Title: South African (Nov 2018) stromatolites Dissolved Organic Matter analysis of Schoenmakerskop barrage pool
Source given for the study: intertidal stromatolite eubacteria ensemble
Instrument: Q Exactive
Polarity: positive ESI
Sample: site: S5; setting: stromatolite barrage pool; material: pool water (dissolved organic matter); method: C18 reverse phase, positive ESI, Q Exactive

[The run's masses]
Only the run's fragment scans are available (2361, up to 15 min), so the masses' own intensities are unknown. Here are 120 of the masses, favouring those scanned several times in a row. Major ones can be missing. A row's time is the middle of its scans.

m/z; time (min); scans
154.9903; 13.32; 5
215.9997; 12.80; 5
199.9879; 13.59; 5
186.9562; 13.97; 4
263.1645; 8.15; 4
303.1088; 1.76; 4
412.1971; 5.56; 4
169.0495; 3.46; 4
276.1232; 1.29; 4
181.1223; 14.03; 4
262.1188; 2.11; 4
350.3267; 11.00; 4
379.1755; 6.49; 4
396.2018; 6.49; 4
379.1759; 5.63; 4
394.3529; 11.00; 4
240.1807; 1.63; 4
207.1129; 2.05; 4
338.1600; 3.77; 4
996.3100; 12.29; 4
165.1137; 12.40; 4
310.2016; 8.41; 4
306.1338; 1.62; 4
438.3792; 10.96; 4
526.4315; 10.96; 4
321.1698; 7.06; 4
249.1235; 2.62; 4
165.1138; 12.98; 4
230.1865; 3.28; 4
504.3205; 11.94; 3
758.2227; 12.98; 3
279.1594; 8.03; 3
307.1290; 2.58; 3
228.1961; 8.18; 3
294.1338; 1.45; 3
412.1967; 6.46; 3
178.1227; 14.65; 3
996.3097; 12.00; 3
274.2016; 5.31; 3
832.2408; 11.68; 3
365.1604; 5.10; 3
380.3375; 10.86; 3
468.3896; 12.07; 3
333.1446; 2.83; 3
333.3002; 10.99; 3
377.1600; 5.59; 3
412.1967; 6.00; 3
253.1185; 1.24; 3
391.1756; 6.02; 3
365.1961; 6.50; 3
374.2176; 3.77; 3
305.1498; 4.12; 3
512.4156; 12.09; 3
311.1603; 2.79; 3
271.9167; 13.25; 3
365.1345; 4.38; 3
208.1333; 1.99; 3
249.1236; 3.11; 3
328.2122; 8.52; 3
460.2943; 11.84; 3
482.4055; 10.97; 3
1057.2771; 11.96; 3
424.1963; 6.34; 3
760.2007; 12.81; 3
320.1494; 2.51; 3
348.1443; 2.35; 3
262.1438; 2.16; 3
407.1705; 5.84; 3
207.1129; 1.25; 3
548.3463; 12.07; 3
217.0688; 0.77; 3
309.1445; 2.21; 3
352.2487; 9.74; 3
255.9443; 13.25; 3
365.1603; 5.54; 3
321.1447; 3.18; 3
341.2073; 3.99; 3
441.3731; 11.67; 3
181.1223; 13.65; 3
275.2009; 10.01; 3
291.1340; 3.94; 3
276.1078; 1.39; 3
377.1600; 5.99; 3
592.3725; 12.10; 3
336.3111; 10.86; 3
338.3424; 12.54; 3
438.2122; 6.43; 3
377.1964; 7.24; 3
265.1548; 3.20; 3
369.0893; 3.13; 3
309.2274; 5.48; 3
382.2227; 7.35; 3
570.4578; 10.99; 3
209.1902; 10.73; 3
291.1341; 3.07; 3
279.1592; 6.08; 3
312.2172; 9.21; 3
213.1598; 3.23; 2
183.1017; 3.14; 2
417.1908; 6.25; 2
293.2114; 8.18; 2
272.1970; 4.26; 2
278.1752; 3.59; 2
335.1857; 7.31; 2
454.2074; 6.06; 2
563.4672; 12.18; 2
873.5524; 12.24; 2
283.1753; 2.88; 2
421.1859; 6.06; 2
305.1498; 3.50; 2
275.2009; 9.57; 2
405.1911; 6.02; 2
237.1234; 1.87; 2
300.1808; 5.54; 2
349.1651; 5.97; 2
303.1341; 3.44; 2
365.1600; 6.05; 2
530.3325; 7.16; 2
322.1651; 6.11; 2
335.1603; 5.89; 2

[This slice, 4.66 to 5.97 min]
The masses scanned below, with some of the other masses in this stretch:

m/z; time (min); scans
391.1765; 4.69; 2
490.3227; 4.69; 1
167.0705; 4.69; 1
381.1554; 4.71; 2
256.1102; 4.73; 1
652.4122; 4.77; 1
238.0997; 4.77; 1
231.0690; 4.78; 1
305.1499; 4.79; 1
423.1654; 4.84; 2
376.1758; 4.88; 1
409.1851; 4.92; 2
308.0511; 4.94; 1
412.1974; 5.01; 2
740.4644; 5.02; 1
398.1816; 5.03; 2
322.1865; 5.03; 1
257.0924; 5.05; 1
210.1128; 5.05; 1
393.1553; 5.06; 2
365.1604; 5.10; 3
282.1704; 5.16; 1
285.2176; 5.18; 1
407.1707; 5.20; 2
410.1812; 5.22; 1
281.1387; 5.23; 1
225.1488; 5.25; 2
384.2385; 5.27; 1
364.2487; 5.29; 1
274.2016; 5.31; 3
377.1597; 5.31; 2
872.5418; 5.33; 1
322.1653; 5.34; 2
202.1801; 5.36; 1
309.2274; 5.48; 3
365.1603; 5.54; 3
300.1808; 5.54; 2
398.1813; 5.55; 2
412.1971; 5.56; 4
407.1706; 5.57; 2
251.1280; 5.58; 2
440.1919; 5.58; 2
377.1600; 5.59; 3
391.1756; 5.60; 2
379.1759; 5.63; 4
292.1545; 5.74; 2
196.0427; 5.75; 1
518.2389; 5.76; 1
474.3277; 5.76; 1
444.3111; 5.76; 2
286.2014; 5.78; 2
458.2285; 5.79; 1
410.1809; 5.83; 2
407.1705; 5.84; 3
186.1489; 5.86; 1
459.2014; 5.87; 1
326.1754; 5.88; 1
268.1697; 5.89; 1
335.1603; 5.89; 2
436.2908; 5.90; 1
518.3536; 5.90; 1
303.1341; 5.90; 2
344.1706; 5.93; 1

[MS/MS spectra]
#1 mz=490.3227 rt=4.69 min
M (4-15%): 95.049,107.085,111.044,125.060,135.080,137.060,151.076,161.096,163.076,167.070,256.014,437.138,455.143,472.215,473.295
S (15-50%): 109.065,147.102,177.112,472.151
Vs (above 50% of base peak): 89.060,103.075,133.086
Ion C21H48NO11+, likely [M+NH4]+ of C21H44O11; structure open. Estimated probability 0.97.
Candidates for C21H44O11 [M+NH4]+, with the chance of each: 0.47 COCCOCCOCCOCCOCCOCCOCCOCCOCCOCCO | 0.53 something else

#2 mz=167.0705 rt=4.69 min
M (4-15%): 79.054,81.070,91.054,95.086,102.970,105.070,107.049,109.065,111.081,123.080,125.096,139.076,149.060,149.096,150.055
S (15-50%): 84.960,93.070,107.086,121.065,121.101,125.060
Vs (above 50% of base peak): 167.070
The ion is C9H11O3+. Estimated probability 1.00.

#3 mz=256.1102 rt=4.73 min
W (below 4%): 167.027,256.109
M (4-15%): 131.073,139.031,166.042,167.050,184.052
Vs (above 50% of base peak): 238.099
Fragment formulas: 238.099 C13H17ClNO+, 166.042 C9H9ClN+, 139.031 C8H8Cl+. Radafaxine, CC1NC(C)(C)COC1(O)c1cccc(Cl)c1 or a close isomer (C13H18ClNO2, [M+H]+). Estimated probability 0.96.
Candidates for C13H18ClNO2 [M+H]+, with the chance of each: 0.10 Radafaxine, CC1NC(C)(C)COC1(O)c1cccc(Cl)c1 | 0.03 hydroxybupropion, CC(NC(C)(C)CO)C(=O)c1cccc(Cl)c1 | 0.87 something else

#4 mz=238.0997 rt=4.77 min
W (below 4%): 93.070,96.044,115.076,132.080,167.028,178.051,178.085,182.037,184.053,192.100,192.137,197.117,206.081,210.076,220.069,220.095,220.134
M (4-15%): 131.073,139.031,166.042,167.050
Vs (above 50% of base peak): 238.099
Elutes with scan 3, and the two masses fit one molecule, C13H18ClNO2, as [M+H]+ there and [M+H-H2O]+ here. That would make the ion C13H17ClNO+.

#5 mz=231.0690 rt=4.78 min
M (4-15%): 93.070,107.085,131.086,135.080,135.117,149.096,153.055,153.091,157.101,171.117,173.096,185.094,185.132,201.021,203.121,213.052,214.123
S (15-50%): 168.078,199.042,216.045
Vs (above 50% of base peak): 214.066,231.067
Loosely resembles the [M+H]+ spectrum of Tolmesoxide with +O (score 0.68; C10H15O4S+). Formula candidates: C10H15O4S+ 0.68. The first would be C10H14O4S as [M+H]+. Under C10H15O4S+: fragments: 201.021 C8H9O4S+, 199.042 C9H11O3S+, 153.055 C8H9O3+, 107.085 C8H11+. Precursor loses CH4O to 199.042.

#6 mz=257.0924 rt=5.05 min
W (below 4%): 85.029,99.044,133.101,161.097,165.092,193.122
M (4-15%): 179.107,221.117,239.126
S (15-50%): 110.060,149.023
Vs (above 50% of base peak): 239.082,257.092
Assigned ions: 239.082 C14H11N2O2+, 149.023 C8H5O3+, 110.060 C6H8NO+. Ion C14H13N2O3+, likely [M+H]+ of C14H12N2O3; structure open. Estimated probability 1.00. Likely class: Benzene and substituted derivatives.

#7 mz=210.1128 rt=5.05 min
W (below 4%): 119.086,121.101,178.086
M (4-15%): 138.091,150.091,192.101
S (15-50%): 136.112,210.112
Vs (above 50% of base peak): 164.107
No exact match. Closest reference: 2-Hydroxy-N-phenylpropanamide, CC(O)C(=O)Nc1ccccc1 ([M+H]+ 166.0863), shifted by +44.0262 (+C2H4O). 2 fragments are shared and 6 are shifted. Ion C11H16NO3+, neutral C11H15NO3. The link is tentative.

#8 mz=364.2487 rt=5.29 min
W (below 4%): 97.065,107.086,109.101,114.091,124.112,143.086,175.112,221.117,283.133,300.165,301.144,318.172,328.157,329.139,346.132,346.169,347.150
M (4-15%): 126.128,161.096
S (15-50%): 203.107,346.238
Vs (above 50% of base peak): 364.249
Peaks explained: 346.238 C21H32NO3+, 203.107 C13H15O2+, 161.096 C11H13O+. The ion is C21H34NO4+. Estimated probability 0.97.

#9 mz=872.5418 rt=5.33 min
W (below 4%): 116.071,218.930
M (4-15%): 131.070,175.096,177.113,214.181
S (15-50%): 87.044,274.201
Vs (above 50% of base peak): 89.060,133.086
Fragments: 274.201 C14H28NO4+, 177.113 C8H17O4+, 89.060 C4H9O2+, 87.044 C4H7O2+. The ion is C38H82NO20+. Estimated probability 0.92.

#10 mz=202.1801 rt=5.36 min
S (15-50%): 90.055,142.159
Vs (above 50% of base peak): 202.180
Assigned product ions: 142.159 C9H20N+, 90.055 C3H8NO2+. Ion C11H24NO2+, likely [M+H]+ of C11H23NO2; structure open. Estimated probability 0.97.

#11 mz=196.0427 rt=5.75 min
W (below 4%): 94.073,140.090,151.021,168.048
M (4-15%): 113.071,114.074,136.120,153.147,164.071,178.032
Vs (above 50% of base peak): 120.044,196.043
The ion is C9H10NO2S+. Estimated probability 0.99.

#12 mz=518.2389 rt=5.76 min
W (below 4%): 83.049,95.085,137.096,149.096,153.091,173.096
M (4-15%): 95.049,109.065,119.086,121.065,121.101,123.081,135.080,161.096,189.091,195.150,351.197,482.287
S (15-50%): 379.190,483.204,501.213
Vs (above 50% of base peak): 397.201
Ion C27H36NO9+, likely [M+NH4]+ of C27H32O9; structure open. Estimated probability 0.95.

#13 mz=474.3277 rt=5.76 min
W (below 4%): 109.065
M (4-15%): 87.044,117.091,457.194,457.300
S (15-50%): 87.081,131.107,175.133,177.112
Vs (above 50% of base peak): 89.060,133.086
Ion C21H48NO10+, likely [M+NH4]+ of C21H44O10; structure open. Estimated probability 0.97. Likely class: Organooxygen compounds.
Candidates for C21H44O10 [M+NH4]+, with the chance of each: 0.44 CCCOCCOCCOCCOCCOCCOCCOCCOCCOCCO | 0.14 CC(C)OCCOCCOCCOCCOCCOCCOCCOCCOCCO | 0.04 CC(C)C(O)COCCOCCOCCOCCOCCOCCOCCOCCO | 0.38 something else

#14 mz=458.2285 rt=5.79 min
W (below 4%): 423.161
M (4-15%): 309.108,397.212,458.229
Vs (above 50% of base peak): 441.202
Assigned ions: 441.202 C24H29N2O6+, 397.212 C23H29N2O4+, 309.108 C14H17N2O6+. Ion formula probably C24H32N3O6+. Estimated probability 0.69.

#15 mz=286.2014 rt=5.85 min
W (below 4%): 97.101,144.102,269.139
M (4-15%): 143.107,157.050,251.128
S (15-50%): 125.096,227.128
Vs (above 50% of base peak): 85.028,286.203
The ion is C15H28NO4+. Estimated probability 1.00.

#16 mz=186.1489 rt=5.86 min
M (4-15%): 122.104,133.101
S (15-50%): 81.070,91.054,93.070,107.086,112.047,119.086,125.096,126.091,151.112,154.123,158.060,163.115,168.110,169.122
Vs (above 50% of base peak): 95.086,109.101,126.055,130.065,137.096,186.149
The ion is C10H20NO2+. Estimated probability 0.99.
Candidates for C10H19NO2 [M+H]+, with the chance of each: 0.10 methyl 2-[1-(aminomethyl)cyclohexyl]acetate, COC(=O)CC1(CN)CCCCC1 | 0.90 something else

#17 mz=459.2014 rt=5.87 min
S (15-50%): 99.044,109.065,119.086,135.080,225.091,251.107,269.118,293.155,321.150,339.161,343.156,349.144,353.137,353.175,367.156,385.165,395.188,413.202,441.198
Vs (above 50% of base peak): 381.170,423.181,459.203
The ion is C25H31O8+. Estimated probability 0.96.

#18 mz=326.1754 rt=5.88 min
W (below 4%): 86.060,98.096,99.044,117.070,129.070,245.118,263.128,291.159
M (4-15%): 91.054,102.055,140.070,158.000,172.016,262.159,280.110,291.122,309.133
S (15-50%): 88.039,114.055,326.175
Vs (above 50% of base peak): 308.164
Ion C20H24NO3+, likely [M+H]+ of C20H23NO3; structure open. Estimated probability 0.99.
Candidates for C20H23NO3 [M+H]+, with the chance of each: 0.17 O=C(O)CN1CCC(C(O)(c2ccccc2)c2ccccc2)CC1 (in silico) | 0.83 something else

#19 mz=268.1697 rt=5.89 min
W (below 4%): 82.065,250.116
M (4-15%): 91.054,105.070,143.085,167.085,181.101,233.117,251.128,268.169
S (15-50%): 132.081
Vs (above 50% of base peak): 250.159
Best structure, with high confidence: Azacyclonol, OC(c1ccccc1)(c1ccccc1)C1CCNCC1 (C18H21NO, [M+H]+). Estimated probability 0.98.
Candidates for C18H21NO [M+H]+, with the chance of each: 0.98 Azacyclonol, OC(c1ccccc1)(c1ccccc1)C1CCNCC1 | 0.02 something else

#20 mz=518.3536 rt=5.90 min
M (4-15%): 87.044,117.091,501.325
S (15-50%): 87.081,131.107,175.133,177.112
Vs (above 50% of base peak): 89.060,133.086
Ion C23H52NO11+, likely [M+NH4]+ of C23H48O11; structure open. Estimated probability 0.98.
Candidates for C23H48O11 [M+NH4]+, with the chance of each: 0.22 CCCOCCOCCOCCOCCOCCOCCOCCOCCOCCOCCO | 0.18 CC(C)OCCOCCOCCOCCOCCOCCOCCOCCOCCOCCO | 0.60 something else

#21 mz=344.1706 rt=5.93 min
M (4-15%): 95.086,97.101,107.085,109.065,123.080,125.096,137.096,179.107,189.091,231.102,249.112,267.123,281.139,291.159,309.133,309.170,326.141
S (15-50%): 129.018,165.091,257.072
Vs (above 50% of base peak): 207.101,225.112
Ion C16H26NO7+, likely [M+NH4]+ of C16H22O7; structure open. Estimated probability 0.99.

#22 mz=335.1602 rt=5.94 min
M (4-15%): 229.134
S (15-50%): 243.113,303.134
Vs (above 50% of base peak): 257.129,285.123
Ion C17H23N2O5+, likely [M+H]+ of C17H22N2O5; structure open. Estimated probability 0.93.

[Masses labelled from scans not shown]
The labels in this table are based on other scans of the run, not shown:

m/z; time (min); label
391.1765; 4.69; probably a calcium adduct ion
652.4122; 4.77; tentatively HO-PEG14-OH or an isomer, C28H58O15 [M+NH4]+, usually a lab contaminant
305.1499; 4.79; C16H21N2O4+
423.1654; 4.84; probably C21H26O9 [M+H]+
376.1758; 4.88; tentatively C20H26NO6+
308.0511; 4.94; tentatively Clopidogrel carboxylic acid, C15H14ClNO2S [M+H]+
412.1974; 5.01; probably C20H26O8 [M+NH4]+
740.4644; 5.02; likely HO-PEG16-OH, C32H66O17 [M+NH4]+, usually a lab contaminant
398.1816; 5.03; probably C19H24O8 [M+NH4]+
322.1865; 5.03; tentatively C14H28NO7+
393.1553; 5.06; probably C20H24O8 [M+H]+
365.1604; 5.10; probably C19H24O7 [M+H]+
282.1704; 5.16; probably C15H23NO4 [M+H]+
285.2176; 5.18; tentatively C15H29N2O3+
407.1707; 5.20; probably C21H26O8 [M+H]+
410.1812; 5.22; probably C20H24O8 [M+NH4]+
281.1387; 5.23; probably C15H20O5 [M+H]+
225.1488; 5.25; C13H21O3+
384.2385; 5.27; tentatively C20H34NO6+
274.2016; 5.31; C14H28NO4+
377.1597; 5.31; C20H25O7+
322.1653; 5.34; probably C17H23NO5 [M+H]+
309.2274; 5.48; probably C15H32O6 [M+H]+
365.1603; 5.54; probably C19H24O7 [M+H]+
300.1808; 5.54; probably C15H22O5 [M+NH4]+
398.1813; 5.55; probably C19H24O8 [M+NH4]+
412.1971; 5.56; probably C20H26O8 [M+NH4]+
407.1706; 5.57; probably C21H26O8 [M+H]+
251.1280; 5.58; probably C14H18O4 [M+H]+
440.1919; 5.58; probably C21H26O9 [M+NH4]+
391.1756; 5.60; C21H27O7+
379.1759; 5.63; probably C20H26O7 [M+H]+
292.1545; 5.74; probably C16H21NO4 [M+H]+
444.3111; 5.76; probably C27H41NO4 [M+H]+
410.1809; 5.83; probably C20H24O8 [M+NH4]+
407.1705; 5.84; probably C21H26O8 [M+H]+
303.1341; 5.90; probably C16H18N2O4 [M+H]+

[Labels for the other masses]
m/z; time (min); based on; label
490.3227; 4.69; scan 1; probably C21H44O11 [M+NH4]+, in a PEG-type series, so probably a contaminant
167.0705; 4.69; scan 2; C9H11O3+
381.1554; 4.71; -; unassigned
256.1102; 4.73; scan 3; Radafaxine or an isomer, C13H18ClNO2 [M+H]+
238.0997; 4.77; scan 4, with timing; probably [M+H-H2O]+ of the molecule that gives 256.1102 (Radafaxine or an isomer)
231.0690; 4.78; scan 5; unassigned
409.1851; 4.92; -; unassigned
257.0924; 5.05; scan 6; probably C14H12N2O3 [M+H]+
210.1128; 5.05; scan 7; probably C11H15NO3 [M+H]+
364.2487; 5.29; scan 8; C21H34NO4+
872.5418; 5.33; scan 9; C38H82NO20+, in a PEG-type series, so probably a contaminant
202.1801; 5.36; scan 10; probably C11H23NO2 [M+H]+
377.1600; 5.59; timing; probably [M+H-H2O]+ of the molecule that gives 412.1971 (C20H26O8)
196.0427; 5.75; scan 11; C9H10NO2S+
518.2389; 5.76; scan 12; probably C27H32O9 [M+NH4]+
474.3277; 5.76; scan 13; probably C21H44O10 [M+NH4]+, in a PEG-type series, so probably a contaminant
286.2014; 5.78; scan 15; C15H28NO4+
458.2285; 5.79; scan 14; tentatively C24H32N3O6+
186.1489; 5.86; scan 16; C10H20NO2+
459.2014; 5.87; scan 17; C25H31O8+
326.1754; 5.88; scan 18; probably C20H23NO3 [M+H]+
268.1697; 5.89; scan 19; Azacyclonol, C18H21NO [M+H]+
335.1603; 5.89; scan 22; probably C17H22N2O5 [M+H]+
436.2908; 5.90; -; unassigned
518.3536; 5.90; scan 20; probably C23H48O11 [M+NH4]+, in a PEG-type series, so probably a contaminant
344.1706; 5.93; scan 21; probably C16H22O7 [M+NH4]+

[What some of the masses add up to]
- At 4.73 min, 2 masses probably come from one molecule, Radafaxine or an isomer (C13H18ClNO2): 256.1102 [M+H]+ and 238.0997 [M+H-H2O]+.
- At 5.56 min, 2 masses probably come from one molecule, C20H26O8: 412.1971 [M+NH4]+ and 377.1600 [M+H-H2O]+.